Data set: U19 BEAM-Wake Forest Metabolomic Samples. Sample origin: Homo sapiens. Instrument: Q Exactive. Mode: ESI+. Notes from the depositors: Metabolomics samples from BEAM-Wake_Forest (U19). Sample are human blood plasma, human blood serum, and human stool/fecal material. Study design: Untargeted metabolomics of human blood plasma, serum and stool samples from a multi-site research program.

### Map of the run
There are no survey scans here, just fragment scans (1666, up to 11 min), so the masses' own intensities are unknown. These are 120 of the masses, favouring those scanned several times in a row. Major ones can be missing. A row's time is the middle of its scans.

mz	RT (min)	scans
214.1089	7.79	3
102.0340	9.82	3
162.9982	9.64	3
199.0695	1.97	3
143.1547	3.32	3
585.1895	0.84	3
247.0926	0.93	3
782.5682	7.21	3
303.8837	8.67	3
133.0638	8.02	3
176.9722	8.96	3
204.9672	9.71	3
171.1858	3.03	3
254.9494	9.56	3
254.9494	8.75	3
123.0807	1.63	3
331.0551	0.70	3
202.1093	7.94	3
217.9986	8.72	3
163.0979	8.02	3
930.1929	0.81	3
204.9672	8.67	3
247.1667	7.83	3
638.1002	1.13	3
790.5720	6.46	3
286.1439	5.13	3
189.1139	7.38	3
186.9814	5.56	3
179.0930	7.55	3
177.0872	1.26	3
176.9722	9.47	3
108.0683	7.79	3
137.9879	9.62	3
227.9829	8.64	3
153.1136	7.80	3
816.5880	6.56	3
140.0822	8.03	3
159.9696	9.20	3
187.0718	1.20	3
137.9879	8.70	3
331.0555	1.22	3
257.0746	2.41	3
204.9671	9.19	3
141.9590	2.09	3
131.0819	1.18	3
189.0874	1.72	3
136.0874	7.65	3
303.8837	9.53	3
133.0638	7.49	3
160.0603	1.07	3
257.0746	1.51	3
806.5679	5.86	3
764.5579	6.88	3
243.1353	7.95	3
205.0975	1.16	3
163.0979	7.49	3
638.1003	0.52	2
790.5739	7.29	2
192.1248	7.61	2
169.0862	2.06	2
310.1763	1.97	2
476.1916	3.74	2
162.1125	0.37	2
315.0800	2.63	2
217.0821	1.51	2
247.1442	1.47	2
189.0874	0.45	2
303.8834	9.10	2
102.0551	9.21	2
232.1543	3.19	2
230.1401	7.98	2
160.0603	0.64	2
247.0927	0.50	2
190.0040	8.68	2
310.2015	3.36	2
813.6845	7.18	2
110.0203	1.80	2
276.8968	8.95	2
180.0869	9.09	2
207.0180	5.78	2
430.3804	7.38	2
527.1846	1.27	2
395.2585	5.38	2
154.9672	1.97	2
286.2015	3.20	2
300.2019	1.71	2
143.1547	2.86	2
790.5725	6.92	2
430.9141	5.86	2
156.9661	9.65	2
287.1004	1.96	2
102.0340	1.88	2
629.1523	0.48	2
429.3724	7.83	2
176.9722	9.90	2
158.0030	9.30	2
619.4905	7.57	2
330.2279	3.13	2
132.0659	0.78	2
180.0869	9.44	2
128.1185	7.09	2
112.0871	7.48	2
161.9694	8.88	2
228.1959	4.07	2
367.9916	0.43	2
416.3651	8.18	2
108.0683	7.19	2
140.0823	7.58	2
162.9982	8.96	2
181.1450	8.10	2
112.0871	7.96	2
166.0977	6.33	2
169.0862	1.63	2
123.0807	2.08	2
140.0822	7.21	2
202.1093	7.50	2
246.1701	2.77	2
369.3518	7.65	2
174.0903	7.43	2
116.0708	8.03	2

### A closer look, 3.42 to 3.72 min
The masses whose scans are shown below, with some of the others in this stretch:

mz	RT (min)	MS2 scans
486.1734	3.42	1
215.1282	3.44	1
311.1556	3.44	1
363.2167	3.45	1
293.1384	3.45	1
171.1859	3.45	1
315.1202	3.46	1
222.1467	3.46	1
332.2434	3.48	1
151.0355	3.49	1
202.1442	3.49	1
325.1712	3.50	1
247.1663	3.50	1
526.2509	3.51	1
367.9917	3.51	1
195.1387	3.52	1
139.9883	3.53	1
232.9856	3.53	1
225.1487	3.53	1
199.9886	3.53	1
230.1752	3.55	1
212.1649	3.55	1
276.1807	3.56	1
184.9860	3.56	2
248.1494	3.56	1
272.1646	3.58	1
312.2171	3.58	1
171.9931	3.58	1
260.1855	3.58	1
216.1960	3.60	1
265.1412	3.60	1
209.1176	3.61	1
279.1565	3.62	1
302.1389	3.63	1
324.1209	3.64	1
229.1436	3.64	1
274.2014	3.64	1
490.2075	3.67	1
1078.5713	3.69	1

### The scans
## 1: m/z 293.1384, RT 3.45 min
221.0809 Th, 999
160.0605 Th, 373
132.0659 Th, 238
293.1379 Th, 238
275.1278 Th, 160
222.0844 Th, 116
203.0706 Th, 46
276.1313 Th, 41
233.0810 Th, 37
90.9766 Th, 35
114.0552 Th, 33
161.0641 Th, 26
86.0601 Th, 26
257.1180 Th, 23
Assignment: Ion formula probably C16H21O5+. This scan alone may not settle the call. Estimated probability 0.83.
Structure candidates for C16H20O5 [M+H]+, most likely first:
Coriandrone B, COc1cc2c(c3c1CC(O)C(C)(C)O3)C(=O)OC(C)C2: 7%
Coriandrone A, COc1cc2c(c3c1CC(C(C)(C)O)O3)C(=O)OC(C)C2: 3%
not listed: 90%
Assigned peaks:
m/z 293.1379 C16H21O5+ precursor
m/z 275.1278 C16H19O4+ (H2O lost)
m/z 221.0809 C12H13O4+ (C4H8O lost)
m/z 203.0706 C12H11O3+ (C4H10O2 lost)

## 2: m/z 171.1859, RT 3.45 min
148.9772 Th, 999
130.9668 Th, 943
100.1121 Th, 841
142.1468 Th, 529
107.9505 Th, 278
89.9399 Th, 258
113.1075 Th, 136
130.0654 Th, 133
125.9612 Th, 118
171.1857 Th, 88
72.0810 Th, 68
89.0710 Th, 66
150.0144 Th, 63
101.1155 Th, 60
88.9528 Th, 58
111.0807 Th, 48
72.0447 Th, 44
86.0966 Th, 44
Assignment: The ion is C10H23N2+. This scan alone may not settle the call. Some main peaks are unassigned, so the spectrum may be mixed.

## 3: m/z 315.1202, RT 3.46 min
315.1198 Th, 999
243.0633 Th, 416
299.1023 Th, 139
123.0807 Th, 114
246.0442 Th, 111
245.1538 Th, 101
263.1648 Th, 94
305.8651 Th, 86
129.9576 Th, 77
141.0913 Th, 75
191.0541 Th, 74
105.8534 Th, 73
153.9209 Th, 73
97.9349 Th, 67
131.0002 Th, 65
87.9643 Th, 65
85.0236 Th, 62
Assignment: Ion formula probably C16H20NaO5+. Another ion of the same compound would help confirm this.

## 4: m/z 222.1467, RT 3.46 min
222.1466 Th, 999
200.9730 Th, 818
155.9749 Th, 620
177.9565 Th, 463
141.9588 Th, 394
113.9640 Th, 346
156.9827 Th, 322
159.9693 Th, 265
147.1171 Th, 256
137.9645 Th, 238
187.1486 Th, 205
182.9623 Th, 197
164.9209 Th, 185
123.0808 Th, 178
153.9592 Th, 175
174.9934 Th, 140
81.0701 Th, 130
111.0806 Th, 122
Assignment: Likely inorganic or metal-containing ion. This scan alone may not settle the call. Estimated probability 0.78.

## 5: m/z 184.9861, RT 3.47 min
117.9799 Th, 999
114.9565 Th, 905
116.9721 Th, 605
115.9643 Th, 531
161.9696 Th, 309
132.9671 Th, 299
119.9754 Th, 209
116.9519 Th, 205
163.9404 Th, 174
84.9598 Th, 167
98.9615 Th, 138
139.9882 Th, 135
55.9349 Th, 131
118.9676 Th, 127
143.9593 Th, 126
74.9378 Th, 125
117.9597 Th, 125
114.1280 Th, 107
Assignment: Likely inorganic or metal-containing ion. Estimated probability 0.80.

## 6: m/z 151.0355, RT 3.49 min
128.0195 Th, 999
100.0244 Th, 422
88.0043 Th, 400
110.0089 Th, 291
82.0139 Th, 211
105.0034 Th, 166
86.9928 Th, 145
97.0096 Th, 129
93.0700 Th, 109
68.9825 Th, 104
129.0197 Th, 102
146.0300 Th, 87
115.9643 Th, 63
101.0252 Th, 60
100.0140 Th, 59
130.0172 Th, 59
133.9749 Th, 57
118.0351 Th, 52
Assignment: Reads as magnesium adduct ion (MgC5H7N2O2+). This scan alone may not settle the call. Estimated probability 0.77.

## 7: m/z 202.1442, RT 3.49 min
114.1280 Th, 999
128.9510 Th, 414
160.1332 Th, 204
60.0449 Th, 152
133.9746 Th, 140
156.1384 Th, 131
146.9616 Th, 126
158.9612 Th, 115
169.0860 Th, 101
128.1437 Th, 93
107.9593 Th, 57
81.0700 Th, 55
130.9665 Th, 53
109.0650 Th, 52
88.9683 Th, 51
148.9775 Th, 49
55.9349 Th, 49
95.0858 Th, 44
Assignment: Tentatively N-Acetylaminooctanoic acid, CCCCCCC(NC(C)=O)C(=O)O (C10H19NO3, [M+H]+). Estimated probability 0.69. Likely class: Carboxylic acids and derivatives.
Structure candidates for C10H19NO3 [M+H]+, most likely first:
N-Acetylaminooctanoic acid, CCCCCCC(NC(C)=O)C(=O)O: 69%
not listed: 31%
Assigned peaks:
m/z 160.1332 C8H18NO2+ (C2H2O lost)
m/z 156.1384 C9H18NO+ (CH2O2 lost)
m/z 128.1437 C8H18N+ (C2H2O3 lost)
m/z 114.1280 C7H16N+ (C3H4O3 lost)
m/z 109.0650 C7H9O+
m/z 95.0858 C7H11+ (C3H9NO3 lost)
m/z 81.0700 C6H9+ (C4H11NO3 lost)
m/z 60.0449 C2H6NO+ (C8H14O2 lost)

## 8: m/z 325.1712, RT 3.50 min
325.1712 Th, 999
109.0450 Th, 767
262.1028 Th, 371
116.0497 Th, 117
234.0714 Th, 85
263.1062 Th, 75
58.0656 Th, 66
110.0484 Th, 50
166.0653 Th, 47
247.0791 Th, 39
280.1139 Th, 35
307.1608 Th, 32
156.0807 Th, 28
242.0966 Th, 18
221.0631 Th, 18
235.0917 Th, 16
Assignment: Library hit: Citalopram; C20H21FN2O; [M+H]+; CN(C)CCCC1(c2ccc(F)cc2)OCc2cc(C#N)ccc21. Class: Benzenoids / Benzene and substituted derivatives.
Assigned peaks:
m/z 325.1712 C20H22FN2O+ precursor
m/z 307.1608 C20H20FN2+ (H2O lost)
m/z 280.1139 C18H15FNO+ (C2H7N lost)
m/z 262.1028 C18H13FN+
m/z 235.0917 C17H12F+ (C3H10N2O lost)
m/z 166.0653 C12H8N+ (C8H14FNO lost)
m/z 156.0807 C11H10N+ (C9H12FNO lost)
m/z 116.0497 C8H6N+
m/z 109.0450 C7H6F+ fluorobenzyl
m/z 58.0656 C3H8N+ dimethyliminium

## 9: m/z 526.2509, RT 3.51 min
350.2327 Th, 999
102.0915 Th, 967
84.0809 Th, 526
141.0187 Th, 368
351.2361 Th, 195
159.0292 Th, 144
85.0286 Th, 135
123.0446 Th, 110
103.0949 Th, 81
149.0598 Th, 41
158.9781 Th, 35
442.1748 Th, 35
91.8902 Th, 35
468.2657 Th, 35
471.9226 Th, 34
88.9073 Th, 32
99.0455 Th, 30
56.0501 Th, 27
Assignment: The ion is C22H40NO13+. This scan alone may not settle the call. Estimated probability 0.91.
Assigned peaks:
m/z 350.2327 C20H32NO4+
m/z 159.0292 C6H7O5+
m/z 149.0598 C9H9O2+
m/z 141.0187 C6H5O4+
m/z 123.0446 C7H7O2+
m/z 85.0286 C4H5O2+

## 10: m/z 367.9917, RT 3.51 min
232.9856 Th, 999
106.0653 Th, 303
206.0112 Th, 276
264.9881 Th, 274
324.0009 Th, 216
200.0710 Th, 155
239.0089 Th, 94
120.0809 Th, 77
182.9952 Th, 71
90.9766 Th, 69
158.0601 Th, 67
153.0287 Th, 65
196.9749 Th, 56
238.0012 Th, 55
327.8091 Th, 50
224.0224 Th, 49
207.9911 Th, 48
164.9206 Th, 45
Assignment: Low-mass fragments fit 120.0809 C8H10N+, 106.0653 C7H8N+.

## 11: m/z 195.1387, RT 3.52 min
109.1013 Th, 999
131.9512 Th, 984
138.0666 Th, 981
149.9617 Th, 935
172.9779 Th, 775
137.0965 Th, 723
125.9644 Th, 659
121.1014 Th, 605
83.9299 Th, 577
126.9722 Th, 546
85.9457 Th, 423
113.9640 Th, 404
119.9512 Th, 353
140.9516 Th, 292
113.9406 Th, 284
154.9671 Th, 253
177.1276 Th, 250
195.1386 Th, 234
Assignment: Likely formula C12H18O2 ([M+H]+, ion C12H19O2+). Some main peaks are unassigned, so the spectrum may be mixed.

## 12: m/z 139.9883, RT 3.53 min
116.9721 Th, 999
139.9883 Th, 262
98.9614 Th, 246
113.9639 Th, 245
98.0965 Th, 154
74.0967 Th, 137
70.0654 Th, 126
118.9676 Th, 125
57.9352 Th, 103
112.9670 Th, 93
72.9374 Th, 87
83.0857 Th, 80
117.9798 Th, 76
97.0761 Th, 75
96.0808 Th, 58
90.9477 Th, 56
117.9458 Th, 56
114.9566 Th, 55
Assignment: Likely inorganic or metal-containing ion. Estimated probability 0.80.

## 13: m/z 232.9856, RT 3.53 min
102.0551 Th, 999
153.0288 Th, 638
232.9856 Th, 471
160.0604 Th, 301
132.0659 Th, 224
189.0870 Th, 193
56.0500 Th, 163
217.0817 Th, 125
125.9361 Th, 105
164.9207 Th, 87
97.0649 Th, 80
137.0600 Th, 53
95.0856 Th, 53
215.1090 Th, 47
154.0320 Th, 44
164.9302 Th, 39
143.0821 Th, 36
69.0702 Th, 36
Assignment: Precursor loses SO3 to 153.0288.

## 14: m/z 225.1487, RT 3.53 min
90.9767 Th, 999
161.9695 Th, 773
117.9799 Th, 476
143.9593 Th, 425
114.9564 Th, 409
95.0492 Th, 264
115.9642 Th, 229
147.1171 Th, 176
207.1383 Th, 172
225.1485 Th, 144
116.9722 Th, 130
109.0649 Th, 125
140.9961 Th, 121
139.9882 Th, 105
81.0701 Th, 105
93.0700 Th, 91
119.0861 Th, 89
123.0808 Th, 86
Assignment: The ion is C13H21O3+. This scan alone may not settle the call. Some main peaks are unassigned, so the spectrum may be mixed.

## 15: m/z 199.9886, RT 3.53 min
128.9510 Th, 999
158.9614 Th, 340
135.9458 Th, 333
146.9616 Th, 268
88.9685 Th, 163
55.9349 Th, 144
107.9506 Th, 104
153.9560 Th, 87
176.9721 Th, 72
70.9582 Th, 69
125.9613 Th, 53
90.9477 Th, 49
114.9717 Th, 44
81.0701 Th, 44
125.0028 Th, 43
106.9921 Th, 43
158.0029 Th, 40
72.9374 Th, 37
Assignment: Likely inorganic or metal-containing ion. Estimated probability 0.80.

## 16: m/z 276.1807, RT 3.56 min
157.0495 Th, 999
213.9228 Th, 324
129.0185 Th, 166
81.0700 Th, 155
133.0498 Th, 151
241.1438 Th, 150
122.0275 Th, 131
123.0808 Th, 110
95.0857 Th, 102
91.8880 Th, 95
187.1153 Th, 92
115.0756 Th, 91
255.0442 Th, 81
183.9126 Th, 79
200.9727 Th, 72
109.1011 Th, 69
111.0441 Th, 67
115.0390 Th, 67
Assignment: Ion formula probably C13H26NO5+. This scan alone may not settle the call. Some main peaks are unassigned, so the spectrum may be mixed.

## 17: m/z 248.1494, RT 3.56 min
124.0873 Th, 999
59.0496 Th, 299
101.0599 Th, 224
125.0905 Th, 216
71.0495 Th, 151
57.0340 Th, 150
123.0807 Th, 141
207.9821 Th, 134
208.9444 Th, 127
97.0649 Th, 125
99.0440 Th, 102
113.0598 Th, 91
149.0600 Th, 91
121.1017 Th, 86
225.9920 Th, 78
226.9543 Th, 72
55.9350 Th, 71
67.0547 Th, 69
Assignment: Ion formula probably C11H22NO5+. This scan alone may not settle the call.

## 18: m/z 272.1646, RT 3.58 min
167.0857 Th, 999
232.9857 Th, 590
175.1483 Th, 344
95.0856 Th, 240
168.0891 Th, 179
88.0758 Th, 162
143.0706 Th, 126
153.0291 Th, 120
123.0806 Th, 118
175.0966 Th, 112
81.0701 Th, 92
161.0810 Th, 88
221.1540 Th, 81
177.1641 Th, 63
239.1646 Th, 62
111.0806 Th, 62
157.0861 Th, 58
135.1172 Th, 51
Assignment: Likely formula C17H21NO2 ([M+H]+, ion C17H22NO2+). Estimated probability 0.81.
Structure candidates, most likely first:
Diphenhydramine-N-oxide, C[N+](C)([O-])CCOC(c1ccccc1)c1ccccc1 as [M+H]+: 21%
(4-phenylphenyl)methyl butanoate, CCCC(=O)OCc1ccc(-c2ccccc2)cc1 as [M+NH4]+: 17%
not listed: 62%
Assigned peaks:
m/z 175.1483 C13H19+ (C4H3NO2 lost)
m/z 167.0857 C13H11+ (C4H11NO2 lost)
m/z 135.1172 C10H15+ (C7H7NO2 lost)
m/z 123.0806 C8H11O+ (C9H11NO lost)
m/z 111.0806 C7H11O+ (C10H11NO lost)
m/z 95.0856 C7H11+ (C10H11NO2 lost)
m/z 88.0758 C4H10NO+ (C13H12O lost)
m/z 81.0701 C6H9+ (C11H13NO2 lost)

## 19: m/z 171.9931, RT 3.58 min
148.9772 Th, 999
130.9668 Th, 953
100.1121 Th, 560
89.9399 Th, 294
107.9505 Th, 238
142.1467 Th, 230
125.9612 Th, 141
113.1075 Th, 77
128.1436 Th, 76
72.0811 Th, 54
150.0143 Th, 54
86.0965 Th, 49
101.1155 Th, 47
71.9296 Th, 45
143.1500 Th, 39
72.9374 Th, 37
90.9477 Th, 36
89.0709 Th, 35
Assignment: Likely inorganic or metal-containing ion. Estimated probability 0.80.

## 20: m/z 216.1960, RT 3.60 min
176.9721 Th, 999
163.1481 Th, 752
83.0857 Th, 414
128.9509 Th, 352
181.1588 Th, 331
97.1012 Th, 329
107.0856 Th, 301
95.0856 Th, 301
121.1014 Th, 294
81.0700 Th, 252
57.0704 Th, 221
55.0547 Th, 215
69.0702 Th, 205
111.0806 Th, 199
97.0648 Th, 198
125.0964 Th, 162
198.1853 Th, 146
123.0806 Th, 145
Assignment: The ion is C12H26NO2+. Estimated probability 0.99.
Assigned peaks:
m/z 198.1853 C12H24NO+ (H2O lost)
m/z 181.1588 C12H21O+ (H2O + NH3 lost)
m/z 163.1481 C12H19+ (2 H2O + NH3 lost)
m/z 121.1014 C9H13+
m/z 111.0806 C7H11O+
m/z 107.0856 C8H11+
m/z 97.1012 C7H13+ (C5H13NO2 lost)
m/z 97.0648 C6H9O+
m/z 95.0856 C7H11+
m/z 83.0857 C6H11+ (C6H15NO2 lost)
m/z 81.0700 C6H9+
m/z 69.0702 C5H9+ (C7H17NO2 lost)
m/z 57.0704 C4H9+ (C8H17NO2 lost)
m/z 55.0547 C4H7+ (C8H19NO2 lost)

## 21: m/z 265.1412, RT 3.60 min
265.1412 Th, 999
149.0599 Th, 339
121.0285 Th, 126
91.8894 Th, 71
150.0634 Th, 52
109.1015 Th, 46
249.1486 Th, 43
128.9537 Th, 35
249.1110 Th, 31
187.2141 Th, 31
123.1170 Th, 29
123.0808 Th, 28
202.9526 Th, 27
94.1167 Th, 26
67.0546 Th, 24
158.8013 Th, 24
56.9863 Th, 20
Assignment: The ion is C13H22NaO4+. Another ion of the same compound would help confirm this.

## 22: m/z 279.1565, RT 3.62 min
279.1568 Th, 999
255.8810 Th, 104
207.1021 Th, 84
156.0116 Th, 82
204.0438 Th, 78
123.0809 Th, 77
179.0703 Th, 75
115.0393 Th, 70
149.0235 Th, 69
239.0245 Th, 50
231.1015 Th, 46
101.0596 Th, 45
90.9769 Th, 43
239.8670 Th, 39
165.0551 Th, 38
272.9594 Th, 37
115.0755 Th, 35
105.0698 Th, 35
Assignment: Ion formula probably C14H24NaO4+. Another ion of the same compound would help confirm this.

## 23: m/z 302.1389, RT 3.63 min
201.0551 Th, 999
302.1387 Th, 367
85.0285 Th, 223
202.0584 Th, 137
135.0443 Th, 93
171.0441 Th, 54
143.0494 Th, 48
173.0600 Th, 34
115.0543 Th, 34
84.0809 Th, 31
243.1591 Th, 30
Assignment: The ion is C17H20NO4+. Estimated probability 1.00. Likely class: Benzodioxoles.
Assigned peaks:
m/z 302.1387 C17H20NO4+ precursor
m/z 201.0551 C12H9O3+ (C5H11NO lost)
m/z 171.0441 C11H7O2+ (C6H13NO2 lost)
m/z 143.0494 C10H7O+ (C7H13NO3 lost)
m/z 135.0443 C8H7O2+ (C9H13NO2 lost)
m/z 85.0285 C4H5O2+

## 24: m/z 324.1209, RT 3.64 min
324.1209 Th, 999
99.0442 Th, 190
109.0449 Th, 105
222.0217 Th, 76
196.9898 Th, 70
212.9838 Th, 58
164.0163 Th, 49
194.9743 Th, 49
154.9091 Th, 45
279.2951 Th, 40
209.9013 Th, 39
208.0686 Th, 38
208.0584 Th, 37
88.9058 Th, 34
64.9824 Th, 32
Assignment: The ion is C17H19NNaO4+. Another ion of the same compound would help confirm this.

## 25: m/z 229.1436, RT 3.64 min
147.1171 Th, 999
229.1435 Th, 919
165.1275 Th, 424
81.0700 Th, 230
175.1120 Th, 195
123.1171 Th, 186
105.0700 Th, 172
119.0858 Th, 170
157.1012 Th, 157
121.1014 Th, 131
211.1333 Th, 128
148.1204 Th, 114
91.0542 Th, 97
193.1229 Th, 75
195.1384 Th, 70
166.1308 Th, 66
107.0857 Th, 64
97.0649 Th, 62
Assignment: C12H20O4, [M+H]+: FA 12:2;O2 or an isomer (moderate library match). Only the carbons, unsaturation and extra oxygens of the chain are known.
Assigned peaks:
m/z 229.1435 C12H21O4+ precursor
m/z 193.1229 C12H17O2+ (2 H2O lost)
m/z 175.1120 C12H15O+ (3 H2O lost)
m/z 165.1275 C11H17O+ (CH2O2 + H2O lost)
m/z 157.1012 C12H13+
m/z 147.1171 C11H15+
m/z 123.1171 C9H15+ (C3H6O4 lost)
m/z 121.1014 C9H13+ (C3H8O4 lost)
m/z 119.0858 C9H11+
m/z 107.0857 C8H11+ (C4H10O4 lost)
m/z 105.0700 C8H9+
m/z 97.0649 C6H9O+ (C6H12O3 lost)
m/z 91.0542 C7H7+
m/z 81.0700 C6H9+ (C6H12O4 lost)

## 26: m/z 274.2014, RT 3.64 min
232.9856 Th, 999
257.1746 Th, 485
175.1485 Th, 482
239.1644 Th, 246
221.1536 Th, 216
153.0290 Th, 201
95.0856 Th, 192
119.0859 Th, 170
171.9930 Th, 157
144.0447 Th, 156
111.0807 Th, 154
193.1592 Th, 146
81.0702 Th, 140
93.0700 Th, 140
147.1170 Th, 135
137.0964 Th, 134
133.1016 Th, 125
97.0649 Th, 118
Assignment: Likely formula C14H24O4 ([M+NH4]+, ion C14H28NO4+). Estimated probability 0.94.
Assigned peaks:
m/z 257.1746 C14H25O4+ (NH3 lost)
m/z 239.1644 C14H23O3+ (H2O + NH3 lost)
m/z 221.1536 C14H21O2+ (2 H2O + NH3 lost)
m/z 193.1592 C13H21O+
m/z 175.1485 C13H19+
m/z 147.1170 C11H15+
m/z 137.0964 C9H13O+
m/z 133.1016 C10H13+
m/z 119.0859 C9H11+
m/z 111.0807 C7H11O+ (C7H17NO3 lost)
m/z 97.0649 C6H9O+ (C8H19NO3 lost)
m/z 95.0856 C7H11+ (C7H17NO4 lost)
m/z 93.0700 C7H9+
m/z 81.0702 C6H9+ (C8H19NO4 lost)

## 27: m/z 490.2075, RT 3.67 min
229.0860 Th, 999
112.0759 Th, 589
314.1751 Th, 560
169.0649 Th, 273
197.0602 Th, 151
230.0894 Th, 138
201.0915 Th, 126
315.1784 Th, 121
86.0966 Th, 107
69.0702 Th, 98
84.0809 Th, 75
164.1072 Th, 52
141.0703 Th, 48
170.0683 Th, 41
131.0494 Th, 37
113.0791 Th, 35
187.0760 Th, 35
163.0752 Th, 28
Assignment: Likely formula C25H31NO9 ([M+H]+, ion C25H32NO9+). Estimated probability 0.89. Likely class: Organooxygen compounds.
Structure candidates for C25H31NO9 [M+H]+, most likely first:
COc1cc(C=CC=CC=CC(=O)N2CCCCC2)ccc1OC1OC(C(=O)O)C(O)C(O)C1O (in silico): 15%
not listed: 85%
Assigned peaks:
m/z 314.1751 C19H24NO3+ (C6H8O6 lost)
m/z 229.0860 C14H13O3+
m/z 201.0915 C13H13O2+
m/z 197.0602 C13H9O2+
m/z 169.0649 C12H9O+
m/z 164.1072 C10H14NO+
m/z 141.0703 C11H9+
m/z 112.0759 C6H10NO+
m/z 86.0966 C5H12N+
m/z 84.0809 C5H10N+
m/z 69.0702 C5H9+

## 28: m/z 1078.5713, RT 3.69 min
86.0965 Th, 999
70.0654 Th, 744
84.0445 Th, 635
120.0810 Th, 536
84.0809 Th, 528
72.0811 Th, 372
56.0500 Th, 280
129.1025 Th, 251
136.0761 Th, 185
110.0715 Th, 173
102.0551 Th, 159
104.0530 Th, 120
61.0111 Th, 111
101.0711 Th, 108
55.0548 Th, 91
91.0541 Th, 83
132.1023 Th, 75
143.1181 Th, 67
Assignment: Low-mass fragments fit 143.1181 C7H15N2O+, 136.0761 C8H10NO+, 132.1023 C6H14NO2+, 129.1025 C6H13N2O+, 120.0810 C8H10N+, 110.0715 C5H8N3+, 102.0551 C4H8NO2+, 101.0711 C4H9N2O+, 91.0541 C7H7+, 86.0965 C5H12N+, 84.0809 C5H10N+, 84.0445 C4H6NO+, 72.0811 C4H10N+, 70.0654 C4H8N+, 56.0500 C3H6N+, 55.0548 C4H7+.

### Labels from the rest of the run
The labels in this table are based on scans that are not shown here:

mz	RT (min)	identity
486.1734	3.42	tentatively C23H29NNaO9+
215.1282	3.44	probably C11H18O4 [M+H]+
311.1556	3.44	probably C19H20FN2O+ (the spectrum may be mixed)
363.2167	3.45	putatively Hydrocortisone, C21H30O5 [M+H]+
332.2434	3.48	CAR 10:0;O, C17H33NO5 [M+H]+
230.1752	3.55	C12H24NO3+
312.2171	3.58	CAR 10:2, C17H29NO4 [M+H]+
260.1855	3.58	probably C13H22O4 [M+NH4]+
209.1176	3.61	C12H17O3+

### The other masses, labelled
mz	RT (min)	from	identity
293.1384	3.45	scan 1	tentatively C16H21O5+
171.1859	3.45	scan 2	probably C10H23N2+ (the spectrum may be mixed)
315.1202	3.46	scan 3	tentatively C16H20NaO5+
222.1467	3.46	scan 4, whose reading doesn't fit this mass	unknown
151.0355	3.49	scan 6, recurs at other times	probably a magnesium adduct ion (perhaps background, or a peak's tail)
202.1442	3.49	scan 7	tentatively N-Acetylaminooctanoic acid, C10H19NO3 [M+H]+
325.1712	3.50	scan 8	putatively Citalopram, C20H21FN2O [M+H]+
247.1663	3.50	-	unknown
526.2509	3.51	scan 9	probably C22H40NO13+
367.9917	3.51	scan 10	unknown
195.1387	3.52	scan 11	probably C12H18O2 [M+H]+ (the spectrum may be mixed)
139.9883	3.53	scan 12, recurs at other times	probably an inorganic or metal-containing ion (perhaps background, or a peak's tail)
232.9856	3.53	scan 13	unknown
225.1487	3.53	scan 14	probably C13H21O3+ (the spectrum may be mixed)
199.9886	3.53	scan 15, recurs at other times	probably an inorganic or metal-containing ion (perhaps background, or a peak's tail)
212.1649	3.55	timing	probably [M+NH4]+ of the molecule that gives 195.1387 (C12H18O2)
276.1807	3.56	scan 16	tentatively C13H26NO5+ (the spectrum may be mixed)
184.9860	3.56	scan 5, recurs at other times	probably an inorganic or metal-containing ion (perhaps background, or a peak's tail)
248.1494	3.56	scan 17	tentatively C11H22NO5+
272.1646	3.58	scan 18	probably C17H21NO2 [M+H]+
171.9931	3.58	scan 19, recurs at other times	probably an inorganic or metal-containing ion (perhaps background, or a peak's tail)
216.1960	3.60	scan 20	C12H26NO2+
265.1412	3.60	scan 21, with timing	probably [M+Na]+ of the molecule that gives 260.1855 (C13H22O4)
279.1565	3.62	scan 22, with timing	probably [M+Na]+ of the molecule that gives 274.2014 (C14H24O4)
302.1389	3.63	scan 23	C17H20NO4+
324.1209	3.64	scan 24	probably C17H19NNaO4+
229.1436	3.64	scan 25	tentatively FA 12:2;O2 or an isomer, C12H20O4 [M+H]+
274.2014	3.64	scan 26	probably C14H24O4 [M+NH4]+
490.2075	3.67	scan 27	probably C25H31NO9 [M+H]+
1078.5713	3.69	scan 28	unknown

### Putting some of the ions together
- At 3.52 min, 2 masses probably come from one molecule, C12H18O2: 195.1387 [M+H]+ and 212.1649 [M+NH4]+.
- At 3.58 min, 2 masses probably come from one molecule, C13H22O4: 260.1855 [M+NH4]+ and 265.1412 [M+Na]+.
- At 3.64 min, 2 masses probably come from one molecule, C14H24O4: 274.2014 [M+NH4]+ and 279.1565 [M+Na]+.